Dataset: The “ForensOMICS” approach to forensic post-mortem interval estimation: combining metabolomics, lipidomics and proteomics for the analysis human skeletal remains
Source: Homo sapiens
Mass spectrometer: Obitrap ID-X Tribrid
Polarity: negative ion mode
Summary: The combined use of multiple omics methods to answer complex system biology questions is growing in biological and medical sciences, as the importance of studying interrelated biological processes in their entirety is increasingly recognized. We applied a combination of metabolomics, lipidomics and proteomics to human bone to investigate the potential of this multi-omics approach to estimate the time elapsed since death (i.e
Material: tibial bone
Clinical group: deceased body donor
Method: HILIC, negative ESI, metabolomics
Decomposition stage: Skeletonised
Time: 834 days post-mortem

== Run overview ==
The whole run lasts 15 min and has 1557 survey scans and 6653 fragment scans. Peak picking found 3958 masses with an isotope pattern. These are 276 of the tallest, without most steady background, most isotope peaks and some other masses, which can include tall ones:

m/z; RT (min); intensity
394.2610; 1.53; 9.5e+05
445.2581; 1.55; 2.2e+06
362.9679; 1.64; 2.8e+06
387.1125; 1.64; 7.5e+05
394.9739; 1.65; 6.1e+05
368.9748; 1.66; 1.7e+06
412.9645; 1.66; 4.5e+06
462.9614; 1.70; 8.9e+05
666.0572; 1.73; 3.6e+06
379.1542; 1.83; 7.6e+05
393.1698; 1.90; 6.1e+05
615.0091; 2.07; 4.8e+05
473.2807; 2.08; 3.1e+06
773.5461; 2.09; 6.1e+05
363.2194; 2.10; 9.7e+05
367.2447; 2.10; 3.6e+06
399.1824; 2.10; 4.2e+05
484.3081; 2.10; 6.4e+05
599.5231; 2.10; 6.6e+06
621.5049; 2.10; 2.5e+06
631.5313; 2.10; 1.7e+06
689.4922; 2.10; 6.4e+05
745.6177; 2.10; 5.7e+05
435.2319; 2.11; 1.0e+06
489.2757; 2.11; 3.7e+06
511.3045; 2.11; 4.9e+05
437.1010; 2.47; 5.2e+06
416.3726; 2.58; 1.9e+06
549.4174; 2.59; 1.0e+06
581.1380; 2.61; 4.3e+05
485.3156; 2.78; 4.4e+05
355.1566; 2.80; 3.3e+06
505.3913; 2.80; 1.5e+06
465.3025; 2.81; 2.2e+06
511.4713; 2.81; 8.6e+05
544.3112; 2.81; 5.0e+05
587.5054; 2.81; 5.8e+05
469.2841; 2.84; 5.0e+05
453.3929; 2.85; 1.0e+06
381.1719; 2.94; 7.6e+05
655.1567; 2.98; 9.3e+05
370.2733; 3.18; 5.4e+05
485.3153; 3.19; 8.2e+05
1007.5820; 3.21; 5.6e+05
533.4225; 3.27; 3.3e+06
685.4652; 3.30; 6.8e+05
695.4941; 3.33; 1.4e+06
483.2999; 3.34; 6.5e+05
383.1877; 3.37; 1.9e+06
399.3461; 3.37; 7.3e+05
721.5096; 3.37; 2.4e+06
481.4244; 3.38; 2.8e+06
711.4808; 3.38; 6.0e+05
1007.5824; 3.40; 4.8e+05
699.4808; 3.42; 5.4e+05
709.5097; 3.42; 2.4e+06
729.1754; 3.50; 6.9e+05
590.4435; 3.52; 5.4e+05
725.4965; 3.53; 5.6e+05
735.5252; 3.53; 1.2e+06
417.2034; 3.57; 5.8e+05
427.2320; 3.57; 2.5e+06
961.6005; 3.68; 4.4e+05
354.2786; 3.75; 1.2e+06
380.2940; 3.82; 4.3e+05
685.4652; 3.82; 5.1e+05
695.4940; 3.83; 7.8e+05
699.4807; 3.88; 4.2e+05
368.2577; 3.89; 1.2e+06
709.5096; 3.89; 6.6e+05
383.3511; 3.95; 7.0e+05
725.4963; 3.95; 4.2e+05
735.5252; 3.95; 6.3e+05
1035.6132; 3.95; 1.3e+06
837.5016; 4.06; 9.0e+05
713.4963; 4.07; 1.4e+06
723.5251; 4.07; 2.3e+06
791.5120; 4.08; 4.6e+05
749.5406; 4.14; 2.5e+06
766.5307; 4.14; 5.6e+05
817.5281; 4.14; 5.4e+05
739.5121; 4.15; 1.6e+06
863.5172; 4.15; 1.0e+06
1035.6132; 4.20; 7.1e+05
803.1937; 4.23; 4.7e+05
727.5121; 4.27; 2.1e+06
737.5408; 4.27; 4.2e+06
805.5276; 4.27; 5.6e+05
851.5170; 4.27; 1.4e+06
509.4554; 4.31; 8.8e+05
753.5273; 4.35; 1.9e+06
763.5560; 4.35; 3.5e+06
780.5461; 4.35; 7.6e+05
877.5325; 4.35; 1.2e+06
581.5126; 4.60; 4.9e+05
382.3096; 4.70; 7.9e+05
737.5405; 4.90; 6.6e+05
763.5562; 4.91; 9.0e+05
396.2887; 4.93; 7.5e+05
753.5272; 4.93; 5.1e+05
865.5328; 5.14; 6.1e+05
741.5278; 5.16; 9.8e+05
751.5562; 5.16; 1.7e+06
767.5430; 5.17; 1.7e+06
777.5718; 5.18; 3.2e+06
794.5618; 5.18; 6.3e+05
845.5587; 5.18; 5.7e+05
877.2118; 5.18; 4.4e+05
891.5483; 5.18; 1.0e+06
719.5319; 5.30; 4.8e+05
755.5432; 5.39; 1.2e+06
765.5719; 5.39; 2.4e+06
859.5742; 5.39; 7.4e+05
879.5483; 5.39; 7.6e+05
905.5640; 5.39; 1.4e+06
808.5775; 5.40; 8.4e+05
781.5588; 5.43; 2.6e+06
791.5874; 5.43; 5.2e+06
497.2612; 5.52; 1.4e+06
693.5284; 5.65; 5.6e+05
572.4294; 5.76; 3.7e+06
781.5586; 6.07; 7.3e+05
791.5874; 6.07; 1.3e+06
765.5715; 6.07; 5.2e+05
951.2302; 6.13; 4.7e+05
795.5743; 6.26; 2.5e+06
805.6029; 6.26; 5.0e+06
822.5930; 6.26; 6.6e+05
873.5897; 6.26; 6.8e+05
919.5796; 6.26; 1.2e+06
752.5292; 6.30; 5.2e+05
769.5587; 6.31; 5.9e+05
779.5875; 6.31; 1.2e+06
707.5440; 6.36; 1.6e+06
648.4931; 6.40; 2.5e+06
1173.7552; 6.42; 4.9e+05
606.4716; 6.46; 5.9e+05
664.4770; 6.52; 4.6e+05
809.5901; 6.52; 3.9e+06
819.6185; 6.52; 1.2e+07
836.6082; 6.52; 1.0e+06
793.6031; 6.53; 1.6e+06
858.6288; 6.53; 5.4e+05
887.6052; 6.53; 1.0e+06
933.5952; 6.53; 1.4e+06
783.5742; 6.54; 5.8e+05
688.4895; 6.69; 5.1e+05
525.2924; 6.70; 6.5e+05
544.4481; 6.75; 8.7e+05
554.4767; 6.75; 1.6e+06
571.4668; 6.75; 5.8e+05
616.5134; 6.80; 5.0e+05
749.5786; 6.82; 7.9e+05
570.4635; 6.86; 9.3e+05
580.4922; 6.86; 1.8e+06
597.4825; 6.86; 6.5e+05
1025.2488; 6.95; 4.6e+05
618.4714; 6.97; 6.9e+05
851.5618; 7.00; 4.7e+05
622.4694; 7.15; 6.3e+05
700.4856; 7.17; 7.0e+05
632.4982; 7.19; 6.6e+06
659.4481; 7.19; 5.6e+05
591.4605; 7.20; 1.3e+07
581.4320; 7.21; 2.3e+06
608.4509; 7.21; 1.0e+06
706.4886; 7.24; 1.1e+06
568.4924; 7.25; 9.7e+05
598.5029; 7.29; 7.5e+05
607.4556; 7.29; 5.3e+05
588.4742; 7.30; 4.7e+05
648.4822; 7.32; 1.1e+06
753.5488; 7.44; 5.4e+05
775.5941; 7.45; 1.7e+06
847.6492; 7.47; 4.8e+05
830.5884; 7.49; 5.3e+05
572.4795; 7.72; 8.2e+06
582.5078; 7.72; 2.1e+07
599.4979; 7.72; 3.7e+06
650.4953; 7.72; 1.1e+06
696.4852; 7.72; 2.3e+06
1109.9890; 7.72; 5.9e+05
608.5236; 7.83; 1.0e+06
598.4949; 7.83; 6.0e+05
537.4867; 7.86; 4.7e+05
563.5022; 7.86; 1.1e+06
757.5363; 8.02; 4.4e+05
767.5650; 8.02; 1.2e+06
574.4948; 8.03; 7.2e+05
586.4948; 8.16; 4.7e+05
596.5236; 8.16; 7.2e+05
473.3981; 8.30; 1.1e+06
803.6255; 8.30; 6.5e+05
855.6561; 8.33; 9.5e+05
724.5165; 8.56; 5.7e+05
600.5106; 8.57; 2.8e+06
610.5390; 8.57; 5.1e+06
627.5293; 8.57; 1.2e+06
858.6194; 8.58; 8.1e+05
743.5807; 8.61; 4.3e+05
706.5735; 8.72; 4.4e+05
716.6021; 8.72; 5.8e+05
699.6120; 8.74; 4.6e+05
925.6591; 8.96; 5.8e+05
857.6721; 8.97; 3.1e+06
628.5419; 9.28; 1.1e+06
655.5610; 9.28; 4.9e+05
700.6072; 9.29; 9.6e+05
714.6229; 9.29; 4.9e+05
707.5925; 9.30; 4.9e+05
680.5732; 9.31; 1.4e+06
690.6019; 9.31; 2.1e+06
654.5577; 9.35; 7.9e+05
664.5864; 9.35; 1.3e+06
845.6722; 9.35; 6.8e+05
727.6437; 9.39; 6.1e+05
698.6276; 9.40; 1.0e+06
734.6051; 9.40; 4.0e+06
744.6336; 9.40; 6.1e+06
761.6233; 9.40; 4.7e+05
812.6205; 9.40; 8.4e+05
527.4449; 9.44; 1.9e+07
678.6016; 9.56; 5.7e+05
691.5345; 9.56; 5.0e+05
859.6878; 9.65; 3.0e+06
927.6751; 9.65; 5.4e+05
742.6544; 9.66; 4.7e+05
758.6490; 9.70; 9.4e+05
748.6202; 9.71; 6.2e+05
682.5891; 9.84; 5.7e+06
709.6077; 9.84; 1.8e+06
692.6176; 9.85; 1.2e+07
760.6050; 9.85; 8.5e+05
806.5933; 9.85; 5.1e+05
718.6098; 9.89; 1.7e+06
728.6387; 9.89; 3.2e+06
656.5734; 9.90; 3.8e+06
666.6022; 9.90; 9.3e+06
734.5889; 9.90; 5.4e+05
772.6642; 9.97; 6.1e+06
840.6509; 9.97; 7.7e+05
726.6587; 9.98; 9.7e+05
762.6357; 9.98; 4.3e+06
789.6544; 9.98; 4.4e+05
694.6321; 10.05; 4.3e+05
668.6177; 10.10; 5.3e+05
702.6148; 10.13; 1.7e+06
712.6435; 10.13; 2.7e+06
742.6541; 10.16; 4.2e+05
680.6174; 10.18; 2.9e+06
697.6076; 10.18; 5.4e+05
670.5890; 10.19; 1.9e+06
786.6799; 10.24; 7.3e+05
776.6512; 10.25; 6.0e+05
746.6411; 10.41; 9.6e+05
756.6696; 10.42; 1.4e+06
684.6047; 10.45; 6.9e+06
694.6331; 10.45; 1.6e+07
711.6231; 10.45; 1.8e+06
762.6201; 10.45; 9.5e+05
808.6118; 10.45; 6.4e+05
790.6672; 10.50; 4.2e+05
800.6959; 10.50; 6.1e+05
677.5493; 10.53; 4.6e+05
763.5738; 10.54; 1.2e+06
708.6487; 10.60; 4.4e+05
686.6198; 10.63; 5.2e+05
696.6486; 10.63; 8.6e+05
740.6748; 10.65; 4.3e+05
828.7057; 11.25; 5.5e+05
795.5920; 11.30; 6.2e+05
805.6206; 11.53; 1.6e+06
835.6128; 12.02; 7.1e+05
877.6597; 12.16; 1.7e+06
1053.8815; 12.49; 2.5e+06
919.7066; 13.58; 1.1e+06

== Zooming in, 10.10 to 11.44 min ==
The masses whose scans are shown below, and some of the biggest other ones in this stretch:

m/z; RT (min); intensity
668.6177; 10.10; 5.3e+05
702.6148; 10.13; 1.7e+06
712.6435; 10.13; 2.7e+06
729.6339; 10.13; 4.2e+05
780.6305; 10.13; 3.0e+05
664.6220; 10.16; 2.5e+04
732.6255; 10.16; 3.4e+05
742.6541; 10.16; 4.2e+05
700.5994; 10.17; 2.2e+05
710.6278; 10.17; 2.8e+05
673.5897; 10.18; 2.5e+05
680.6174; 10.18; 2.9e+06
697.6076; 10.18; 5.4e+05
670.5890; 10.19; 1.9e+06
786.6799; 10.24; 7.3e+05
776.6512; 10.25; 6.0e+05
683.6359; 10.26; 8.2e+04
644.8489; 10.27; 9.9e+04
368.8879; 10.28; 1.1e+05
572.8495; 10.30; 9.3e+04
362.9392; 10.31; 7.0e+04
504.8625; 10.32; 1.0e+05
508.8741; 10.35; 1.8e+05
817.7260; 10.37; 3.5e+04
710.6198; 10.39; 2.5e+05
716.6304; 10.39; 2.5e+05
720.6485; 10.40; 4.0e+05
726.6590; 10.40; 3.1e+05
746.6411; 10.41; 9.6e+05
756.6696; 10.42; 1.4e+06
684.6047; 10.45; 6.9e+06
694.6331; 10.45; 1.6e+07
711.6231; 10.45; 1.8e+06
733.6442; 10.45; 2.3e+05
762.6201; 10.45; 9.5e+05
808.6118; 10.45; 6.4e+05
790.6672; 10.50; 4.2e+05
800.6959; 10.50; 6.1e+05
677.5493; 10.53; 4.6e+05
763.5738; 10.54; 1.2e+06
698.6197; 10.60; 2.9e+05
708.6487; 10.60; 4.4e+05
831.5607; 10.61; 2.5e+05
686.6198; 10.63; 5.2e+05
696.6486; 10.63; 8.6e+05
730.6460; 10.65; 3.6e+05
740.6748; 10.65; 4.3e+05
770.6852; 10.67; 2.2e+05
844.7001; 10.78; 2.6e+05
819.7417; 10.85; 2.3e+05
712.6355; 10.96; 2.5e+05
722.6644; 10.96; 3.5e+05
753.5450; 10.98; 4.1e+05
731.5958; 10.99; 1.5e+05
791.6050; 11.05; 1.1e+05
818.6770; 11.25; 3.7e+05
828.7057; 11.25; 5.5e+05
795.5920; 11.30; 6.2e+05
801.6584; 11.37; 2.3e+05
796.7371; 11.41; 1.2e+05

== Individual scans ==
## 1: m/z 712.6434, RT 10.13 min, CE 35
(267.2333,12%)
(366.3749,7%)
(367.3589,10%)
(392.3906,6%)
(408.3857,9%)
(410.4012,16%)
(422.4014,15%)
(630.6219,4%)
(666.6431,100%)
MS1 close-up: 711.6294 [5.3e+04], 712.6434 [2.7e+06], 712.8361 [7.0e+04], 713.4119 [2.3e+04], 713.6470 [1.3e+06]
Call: Composition C43H86NO6-; not identified further. Class: Sphingolipids.
Peak assignments: 666.6431 C42H84NO4- loss of CH2O2; 630.6219 C42H80NO2-; 422.4014 C27H52NO2-; 410.4012 C26H52NO2-; 408.3857 C26H50NO2-; 392.3906 C26H50NO-; 367.3589 C24H47O2-; 366.3749 C24H48NO-; 267.2333 C17H31O2-

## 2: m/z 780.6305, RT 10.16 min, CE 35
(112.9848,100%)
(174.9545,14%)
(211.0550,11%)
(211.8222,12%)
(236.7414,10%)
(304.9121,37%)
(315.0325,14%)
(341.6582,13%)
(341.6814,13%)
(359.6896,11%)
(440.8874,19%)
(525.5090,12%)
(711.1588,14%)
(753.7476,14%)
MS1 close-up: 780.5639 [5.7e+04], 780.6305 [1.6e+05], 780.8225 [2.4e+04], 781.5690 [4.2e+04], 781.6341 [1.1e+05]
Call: Comes out with scan 1, and together they fit one molecule, C42H85NO4, as [M+HCOO]- there and [M+HCOO+HCOONa]- here. The ion is then C44H87NNaO8-.

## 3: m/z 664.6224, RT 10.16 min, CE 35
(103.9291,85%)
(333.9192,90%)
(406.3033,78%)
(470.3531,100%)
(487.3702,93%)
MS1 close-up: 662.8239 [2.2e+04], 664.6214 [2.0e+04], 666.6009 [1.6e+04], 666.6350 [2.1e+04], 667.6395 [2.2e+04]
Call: Composition C42H82NO4-; not identified further. This ion alone may not settle the call. Some main peaks are unassigned, so the spectrum may be mixed.

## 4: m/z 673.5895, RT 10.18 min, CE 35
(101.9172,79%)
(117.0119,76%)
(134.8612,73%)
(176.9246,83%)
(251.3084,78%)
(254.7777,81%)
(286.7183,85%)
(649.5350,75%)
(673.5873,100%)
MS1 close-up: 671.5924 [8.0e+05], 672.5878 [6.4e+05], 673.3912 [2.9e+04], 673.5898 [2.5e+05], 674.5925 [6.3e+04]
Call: Likely inorganic or metal-containing ion.

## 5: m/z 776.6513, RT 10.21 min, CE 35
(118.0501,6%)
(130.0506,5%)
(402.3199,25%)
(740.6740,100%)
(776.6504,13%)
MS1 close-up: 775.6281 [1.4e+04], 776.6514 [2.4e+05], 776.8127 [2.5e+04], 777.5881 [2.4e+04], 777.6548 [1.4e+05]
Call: Tentatively the lipid Cer 45:0;O5 (C45H91NO6, [M+Cl]-).
Peak assignments: 776.6504 C45H91ClNO6- (precursor); 740.6740 C45H90NO6- loss of HCl; 402.3199 C22H44NO5-; 130.0506 C5H8NO3-; 118.0501 C4H8NO3-

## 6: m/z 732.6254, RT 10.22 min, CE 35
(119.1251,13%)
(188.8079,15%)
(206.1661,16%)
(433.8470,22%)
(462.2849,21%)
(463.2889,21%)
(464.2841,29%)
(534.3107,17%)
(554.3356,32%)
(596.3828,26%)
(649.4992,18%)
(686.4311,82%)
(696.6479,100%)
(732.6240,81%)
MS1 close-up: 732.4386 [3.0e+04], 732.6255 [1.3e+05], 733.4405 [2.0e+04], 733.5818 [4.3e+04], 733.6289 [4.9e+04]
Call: Composition C43H87ClNO5-; not identified further. A better scan would help confirm this. Some main peaks are unassigned, so the spectrum may be mixed.

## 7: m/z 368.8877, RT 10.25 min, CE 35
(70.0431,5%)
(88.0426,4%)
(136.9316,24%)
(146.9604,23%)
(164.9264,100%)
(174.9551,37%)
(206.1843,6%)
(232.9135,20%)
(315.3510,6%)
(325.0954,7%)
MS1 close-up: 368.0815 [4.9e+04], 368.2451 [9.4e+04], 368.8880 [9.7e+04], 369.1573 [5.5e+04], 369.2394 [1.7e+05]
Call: Likely inorganic or metal-containing ion. The spectrum may be mixed.

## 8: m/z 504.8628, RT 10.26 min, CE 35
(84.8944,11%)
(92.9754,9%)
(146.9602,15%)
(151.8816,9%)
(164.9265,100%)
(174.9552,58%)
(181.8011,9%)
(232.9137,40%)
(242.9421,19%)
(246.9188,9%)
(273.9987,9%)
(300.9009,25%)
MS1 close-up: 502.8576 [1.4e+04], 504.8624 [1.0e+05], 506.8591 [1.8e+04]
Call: Likely inorganic or metal-containing ion.

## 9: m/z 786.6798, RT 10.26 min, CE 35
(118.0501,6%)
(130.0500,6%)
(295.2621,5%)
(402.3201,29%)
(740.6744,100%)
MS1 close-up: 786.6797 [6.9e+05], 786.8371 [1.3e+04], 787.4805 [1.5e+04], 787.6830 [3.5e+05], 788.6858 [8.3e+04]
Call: Comes out with scan 5, and the two masses fit one molecule, C45H91NO6, as [M+Cl]- there and [M+HCOO]- here. The ion is then C46H92NO8-.
Peak assignments: 740.6744 C45H90NO6- loss of CH2O2; 402.3201 C22H44NO5-; 295.2621 C19H35O2-; 130.0500 C5H8NO3-; 118.0501 C4H8NO3-

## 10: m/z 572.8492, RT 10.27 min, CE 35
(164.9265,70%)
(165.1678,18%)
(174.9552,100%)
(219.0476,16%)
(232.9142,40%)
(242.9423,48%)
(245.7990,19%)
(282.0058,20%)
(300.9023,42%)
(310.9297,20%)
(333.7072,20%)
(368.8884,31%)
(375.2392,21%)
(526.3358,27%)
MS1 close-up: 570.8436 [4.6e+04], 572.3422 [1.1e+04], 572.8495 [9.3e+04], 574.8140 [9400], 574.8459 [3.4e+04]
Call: Likely inorganic or metal-containing ion.

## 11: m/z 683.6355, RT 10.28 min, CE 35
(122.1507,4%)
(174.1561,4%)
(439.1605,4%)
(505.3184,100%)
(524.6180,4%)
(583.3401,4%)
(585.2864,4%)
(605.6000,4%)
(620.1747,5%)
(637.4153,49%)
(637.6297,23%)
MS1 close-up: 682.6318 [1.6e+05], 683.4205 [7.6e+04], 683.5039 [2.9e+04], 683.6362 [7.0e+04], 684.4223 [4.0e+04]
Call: Best ion formula, uncertain: C42H84NO5-. What was isolated is the M+1 isotope of that ion. The spectrum may be mixed.

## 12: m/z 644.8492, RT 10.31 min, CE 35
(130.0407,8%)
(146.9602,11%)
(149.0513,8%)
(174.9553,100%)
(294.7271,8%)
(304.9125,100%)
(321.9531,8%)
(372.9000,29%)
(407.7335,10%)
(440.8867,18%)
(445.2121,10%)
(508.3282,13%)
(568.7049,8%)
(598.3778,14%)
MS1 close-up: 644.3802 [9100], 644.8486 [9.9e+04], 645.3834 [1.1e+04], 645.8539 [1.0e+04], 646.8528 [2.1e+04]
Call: Likely inorganic or metal-containing ion.

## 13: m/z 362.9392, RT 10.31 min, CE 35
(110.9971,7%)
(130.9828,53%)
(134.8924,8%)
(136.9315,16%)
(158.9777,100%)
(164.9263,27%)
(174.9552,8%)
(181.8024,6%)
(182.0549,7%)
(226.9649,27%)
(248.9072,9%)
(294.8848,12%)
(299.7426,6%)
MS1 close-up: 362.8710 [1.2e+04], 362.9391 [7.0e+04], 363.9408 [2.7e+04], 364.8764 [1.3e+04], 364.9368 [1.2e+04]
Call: Likely inorganic or metal-containing ion.

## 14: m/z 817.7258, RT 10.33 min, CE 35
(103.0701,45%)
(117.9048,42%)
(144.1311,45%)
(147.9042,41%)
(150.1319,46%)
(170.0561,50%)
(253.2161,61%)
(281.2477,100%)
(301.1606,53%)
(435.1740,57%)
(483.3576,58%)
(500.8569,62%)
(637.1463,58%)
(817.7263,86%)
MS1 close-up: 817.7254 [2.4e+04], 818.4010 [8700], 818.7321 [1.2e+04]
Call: Best ion formula, uncertain: C52H97O6-. A better scan would help confirm this. Some main peaks are unassigned, so the spectrum may be mixed.

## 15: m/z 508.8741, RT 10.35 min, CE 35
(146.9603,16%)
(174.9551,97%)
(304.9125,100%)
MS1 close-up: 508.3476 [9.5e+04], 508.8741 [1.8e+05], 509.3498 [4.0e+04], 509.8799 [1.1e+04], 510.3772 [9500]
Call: Likely inorganic or metal-containing ion.

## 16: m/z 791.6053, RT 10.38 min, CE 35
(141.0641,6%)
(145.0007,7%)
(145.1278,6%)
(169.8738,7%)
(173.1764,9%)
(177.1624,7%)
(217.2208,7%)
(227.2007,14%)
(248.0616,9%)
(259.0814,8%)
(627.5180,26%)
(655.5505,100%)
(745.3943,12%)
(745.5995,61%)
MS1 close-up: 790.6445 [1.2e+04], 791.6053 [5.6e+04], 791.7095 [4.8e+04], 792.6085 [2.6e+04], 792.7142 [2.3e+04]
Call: Losses from the precursor: CH2O2 to 745.5995.

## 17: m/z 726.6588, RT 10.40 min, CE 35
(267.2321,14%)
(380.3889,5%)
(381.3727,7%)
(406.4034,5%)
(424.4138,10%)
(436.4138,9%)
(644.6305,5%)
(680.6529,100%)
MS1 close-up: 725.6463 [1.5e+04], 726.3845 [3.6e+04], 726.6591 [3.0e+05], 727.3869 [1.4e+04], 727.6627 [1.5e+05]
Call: Composition C44H88NO6-; not identified further. Class: Sphingolipids.
Peak assignments: 680.6529 C43H86NO4- loss of CH2O2; 644.6305 C43H82NO2-; 436.4138 C28H54NO2-; 424.4138 C27H54NO2-; 406.4034 C27H52NO-; 381.3727 C25H49O2-; 380.3889 C25H50NO-; 267.2321 C17H31O2-

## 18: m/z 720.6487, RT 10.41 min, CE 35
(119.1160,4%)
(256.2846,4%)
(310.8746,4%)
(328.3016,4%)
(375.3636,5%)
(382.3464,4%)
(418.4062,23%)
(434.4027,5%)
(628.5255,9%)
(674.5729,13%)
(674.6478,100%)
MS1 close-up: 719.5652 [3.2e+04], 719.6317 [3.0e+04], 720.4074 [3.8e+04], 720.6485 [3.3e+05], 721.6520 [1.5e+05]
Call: Composition C45H86NO5-; not identified further.
Peak assignments: 674.6478 C44H84NO3- loss of CH2O2; 434.4027 C28H52NO2-; 418.4062 C28H52NO-; 382.3464 C27H44N-; 375.3636 C26H47O-; 328.3016 C23H38N-

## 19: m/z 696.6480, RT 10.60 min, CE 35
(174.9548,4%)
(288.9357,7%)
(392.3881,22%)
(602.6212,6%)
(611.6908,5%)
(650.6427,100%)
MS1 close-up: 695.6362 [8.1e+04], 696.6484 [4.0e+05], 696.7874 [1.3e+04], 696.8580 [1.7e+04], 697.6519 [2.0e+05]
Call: Composition C43H86NO5-; not identified further. Class: Sphingolipids.
Peak assignments: 650.6427 C42H84NO3- loss of CH2O2; 602.6212 C41H80NO- loss of C2H6O4; 392.3881 C26H50NO-

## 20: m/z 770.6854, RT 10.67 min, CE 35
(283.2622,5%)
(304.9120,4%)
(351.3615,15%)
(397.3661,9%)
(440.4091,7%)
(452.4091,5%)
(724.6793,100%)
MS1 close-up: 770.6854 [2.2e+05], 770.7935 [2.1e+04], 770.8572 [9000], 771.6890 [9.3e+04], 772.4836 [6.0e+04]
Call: Composition C46H92NO7-; not identified further. Class: Sphingolipids.
Peak assignments: 724.6793 C45H90NO5- loss of CH2O2; 452.4091 C28H54NO3-; 440.4091 C27H54NO3-; 397.3661 C25H49O3-; 351.3615 C24H47O-; 283.2622 C18H35O2-

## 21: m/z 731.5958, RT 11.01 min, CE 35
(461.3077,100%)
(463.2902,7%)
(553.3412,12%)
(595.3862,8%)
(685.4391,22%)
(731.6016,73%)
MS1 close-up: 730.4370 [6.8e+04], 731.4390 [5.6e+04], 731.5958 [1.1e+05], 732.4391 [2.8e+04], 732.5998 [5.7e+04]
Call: Ranked ion formulas (unconfirmed): C49H79O4- 0.12.

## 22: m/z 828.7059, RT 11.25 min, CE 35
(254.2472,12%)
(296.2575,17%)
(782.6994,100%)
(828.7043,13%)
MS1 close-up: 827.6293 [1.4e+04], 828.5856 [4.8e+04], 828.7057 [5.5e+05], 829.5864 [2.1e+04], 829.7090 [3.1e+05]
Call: Composition C52H94NO6-; not identified further. Class: Prenol lipids.
Peak assignments: 828.7043 C52H94NO6- (precursor); 782.6994 C51H92NO4- loss of CH2O2; 296.2575 C18H34NO2-; 254.2472 C16H32NO-

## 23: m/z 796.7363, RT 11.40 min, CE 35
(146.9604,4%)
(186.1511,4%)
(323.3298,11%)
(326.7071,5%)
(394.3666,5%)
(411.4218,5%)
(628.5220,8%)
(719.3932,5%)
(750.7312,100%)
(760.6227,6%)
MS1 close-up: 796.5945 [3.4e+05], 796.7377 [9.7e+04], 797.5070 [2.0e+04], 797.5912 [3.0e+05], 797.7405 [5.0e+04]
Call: Composition C49H98NO6-; not identified further. Class: Sphingolipids.
Peak assignments: 750.7312 C48H96NO4- loss of CH2O2; 411.4218 C27H55O2-; 394.3666 C25H48NO2-; 323.3298 C22H43O-; 186.1511 C10H20NO2-

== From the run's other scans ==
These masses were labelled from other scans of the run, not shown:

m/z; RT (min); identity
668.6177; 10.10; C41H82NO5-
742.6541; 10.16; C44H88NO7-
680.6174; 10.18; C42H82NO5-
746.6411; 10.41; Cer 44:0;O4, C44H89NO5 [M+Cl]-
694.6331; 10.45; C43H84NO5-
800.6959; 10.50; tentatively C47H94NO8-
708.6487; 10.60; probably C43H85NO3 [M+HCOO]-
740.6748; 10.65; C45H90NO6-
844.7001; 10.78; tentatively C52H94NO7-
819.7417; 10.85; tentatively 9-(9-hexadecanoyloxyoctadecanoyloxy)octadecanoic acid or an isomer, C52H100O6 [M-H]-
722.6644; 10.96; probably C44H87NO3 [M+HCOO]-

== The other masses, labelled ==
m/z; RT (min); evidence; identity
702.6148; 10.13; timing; probably [M+Cl]- of the molecule that gives 712.6435 (C42H85NO4)
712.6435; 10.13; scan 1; C43H86NO6-, which with 702.6148, 729.6339 and 780.6305 fits [M+HCOO]- of C42H85NO4
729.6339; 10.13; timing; probably [M+NO3]- of the molecule that gives 712.6435 (C42H85NO4)
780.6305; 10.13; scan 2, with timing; probably [M+HCOO+HCOONa]- of the molecule that gives 712.6435 (C42H85NO4)
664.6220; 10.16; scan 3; probably C42H82NO4- (the spectrum may be mixed), which with 710.6278 and 700.5994 fits [M-H]- of C42H83NO4
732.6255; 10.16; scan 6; probably C43H87ClNO5- (the spectrum may be mixed)
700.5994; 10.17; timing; probably [M+Cl]- of the molecule that gives 664.6220 (C42H83NO4)
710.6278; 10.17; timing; probably [M+HCOO]- of the molecule that gives 664.6220 (C42H83NO4)
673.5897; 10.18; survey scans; probably an isotope peak of 670.5890
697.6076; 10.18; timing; probably [M+NO3]- of the molecule that gives 680.6174 (C41H81NO3)
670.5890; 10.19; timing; probably [M+Cl]- of the molecule that gives 680.6174 (C41H81NO3)
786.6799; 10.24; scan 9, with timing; probably [M+HCOO]- of the molecule that gives 776.6512 (tentatively Cer 45:0;O5)
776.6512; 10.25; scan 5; tentatively Cer 45:0;O5, C45H91NO6 [M+Cl]-
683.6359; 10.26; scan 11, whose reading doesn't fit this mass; not assigned
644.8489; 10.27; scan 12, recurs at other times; probably an inorganic or metal-containing ion (perhaps background, or a peak's tail)
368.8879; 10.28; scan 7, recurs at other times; probably an inorganic or metal-containing ion (perhaps background, or a peak's tail)
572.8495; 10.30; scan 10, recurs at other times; probably an inorganic or metal-containing ion (perhaps background, or a peak's tail)
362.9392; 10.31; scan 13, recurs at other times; probably an inorganic or metal-containing ion (perhaps background, or a peak's tail)
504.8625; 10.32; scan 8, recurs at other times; probably an inorganic or metal-containing ion (perhaps background, or a peak's tail)
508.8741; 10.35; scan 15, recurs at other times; probably an inorganic or metal-containing ion (perhaps background, or a peak's tail)
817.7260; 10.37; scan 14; tentatively C52H97O6- (the spectrum may be mixed)
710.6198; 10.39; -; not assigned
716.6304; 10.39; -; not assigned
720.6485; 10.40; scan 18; C45H86NO5-
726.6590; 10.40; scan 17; C44H88NO6-
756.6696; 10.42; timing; probably [M+HCOO]- of the molecule that gives 746.6411 (Cer 44:0;O4)
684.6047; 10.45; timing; probably [M+Cl]- of the molecule that gives 694.6331 (C42H83NO3)
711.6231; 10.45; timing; probably [M+NO3]- of the molecule that gives 694.6331 (C42H83NO3)
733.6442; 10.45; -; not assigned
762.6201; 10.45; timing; probably [M+HCOO+HCOONa]- of the molecule that gives 694.6331 (C42H83NO3)
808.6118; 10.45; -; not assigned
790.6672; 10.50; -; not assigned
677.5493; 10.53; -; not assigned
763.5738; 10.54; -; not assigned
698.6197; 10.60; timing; probably [M+Cl]- of the molecule that gives 708.6487 (C43H85NO3)
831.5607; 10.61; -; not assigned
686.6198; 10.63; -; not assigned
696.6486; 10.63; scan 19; C43H86NO5-
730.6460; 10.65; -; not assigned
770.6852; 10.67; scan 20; C46H92NO7-
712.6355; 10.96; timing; probably [M+Cl]- of the molecule that gives 722.6644 (C44H87NO3)
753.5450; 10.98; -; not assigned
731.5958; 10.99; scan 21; not assigned
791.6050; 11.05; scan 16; not assigned
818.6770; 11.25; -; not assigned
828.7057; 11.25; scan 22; C52H94NO6-
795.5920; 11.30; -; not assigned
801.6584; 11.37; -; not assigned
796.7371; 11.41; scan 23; C49H98NO6-

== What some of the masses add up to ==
- At 10.13 min, 4 masses probably come from one molecule, C42H85NO4: 712.6435 [M+HCOO]-, 702.6148 [M+Cl]-, 729.6339 [M+NO3]- and 780.6305 [M+HCOO+HCOONa]-.
- At 10.16 min, 3 masses probably come from one molecule, C42H83NO4: 664.6220 [M-H]-, 710.6278 [M+HCOO]- and 700.5994 [M+Cl]-.
- At 10.18 min, 3 masses probably come from one molecule, C41H81NO3: 680.6174 [M+HCOO]-, 670.5890 [M+Cl]- and 697.6076 [M+NO3]-.
- At 10.25 min, 2 masses probably come from one molecule, tentatively Cer 45:0;O5 (C45H91NO6): 776.6512 [M+Cl]- and 786.6799 [M+HCOO]-.
- At 10.41 min, 2 masses probably come from one molecule, Cer 44:0;O4 (C44H89NO5): 746.6411 [M+Cl]- and 756.6696 [M+HCOO]-.
- At 10.45 min, 4 masses probably come from one molecule, C42H83NO3: 694.6331 [M+HCOO]-, 684.6047 [M+Cl]-, 711.6231 [M+NO3]- and 762.6201 [M+HCOO+HCOONa]-.
- At 10.60 min, 2 masses probably come from one molecule, C43H85NO3: 708.6487 [M+HCOO]- and 698.6197 [M+Cl]-.
- At 10.96 min, 2 masses probably come from one molecule, C44H87NO3: 722.6644 [M+HCOO]- and 712.6355 [M+Cl]-.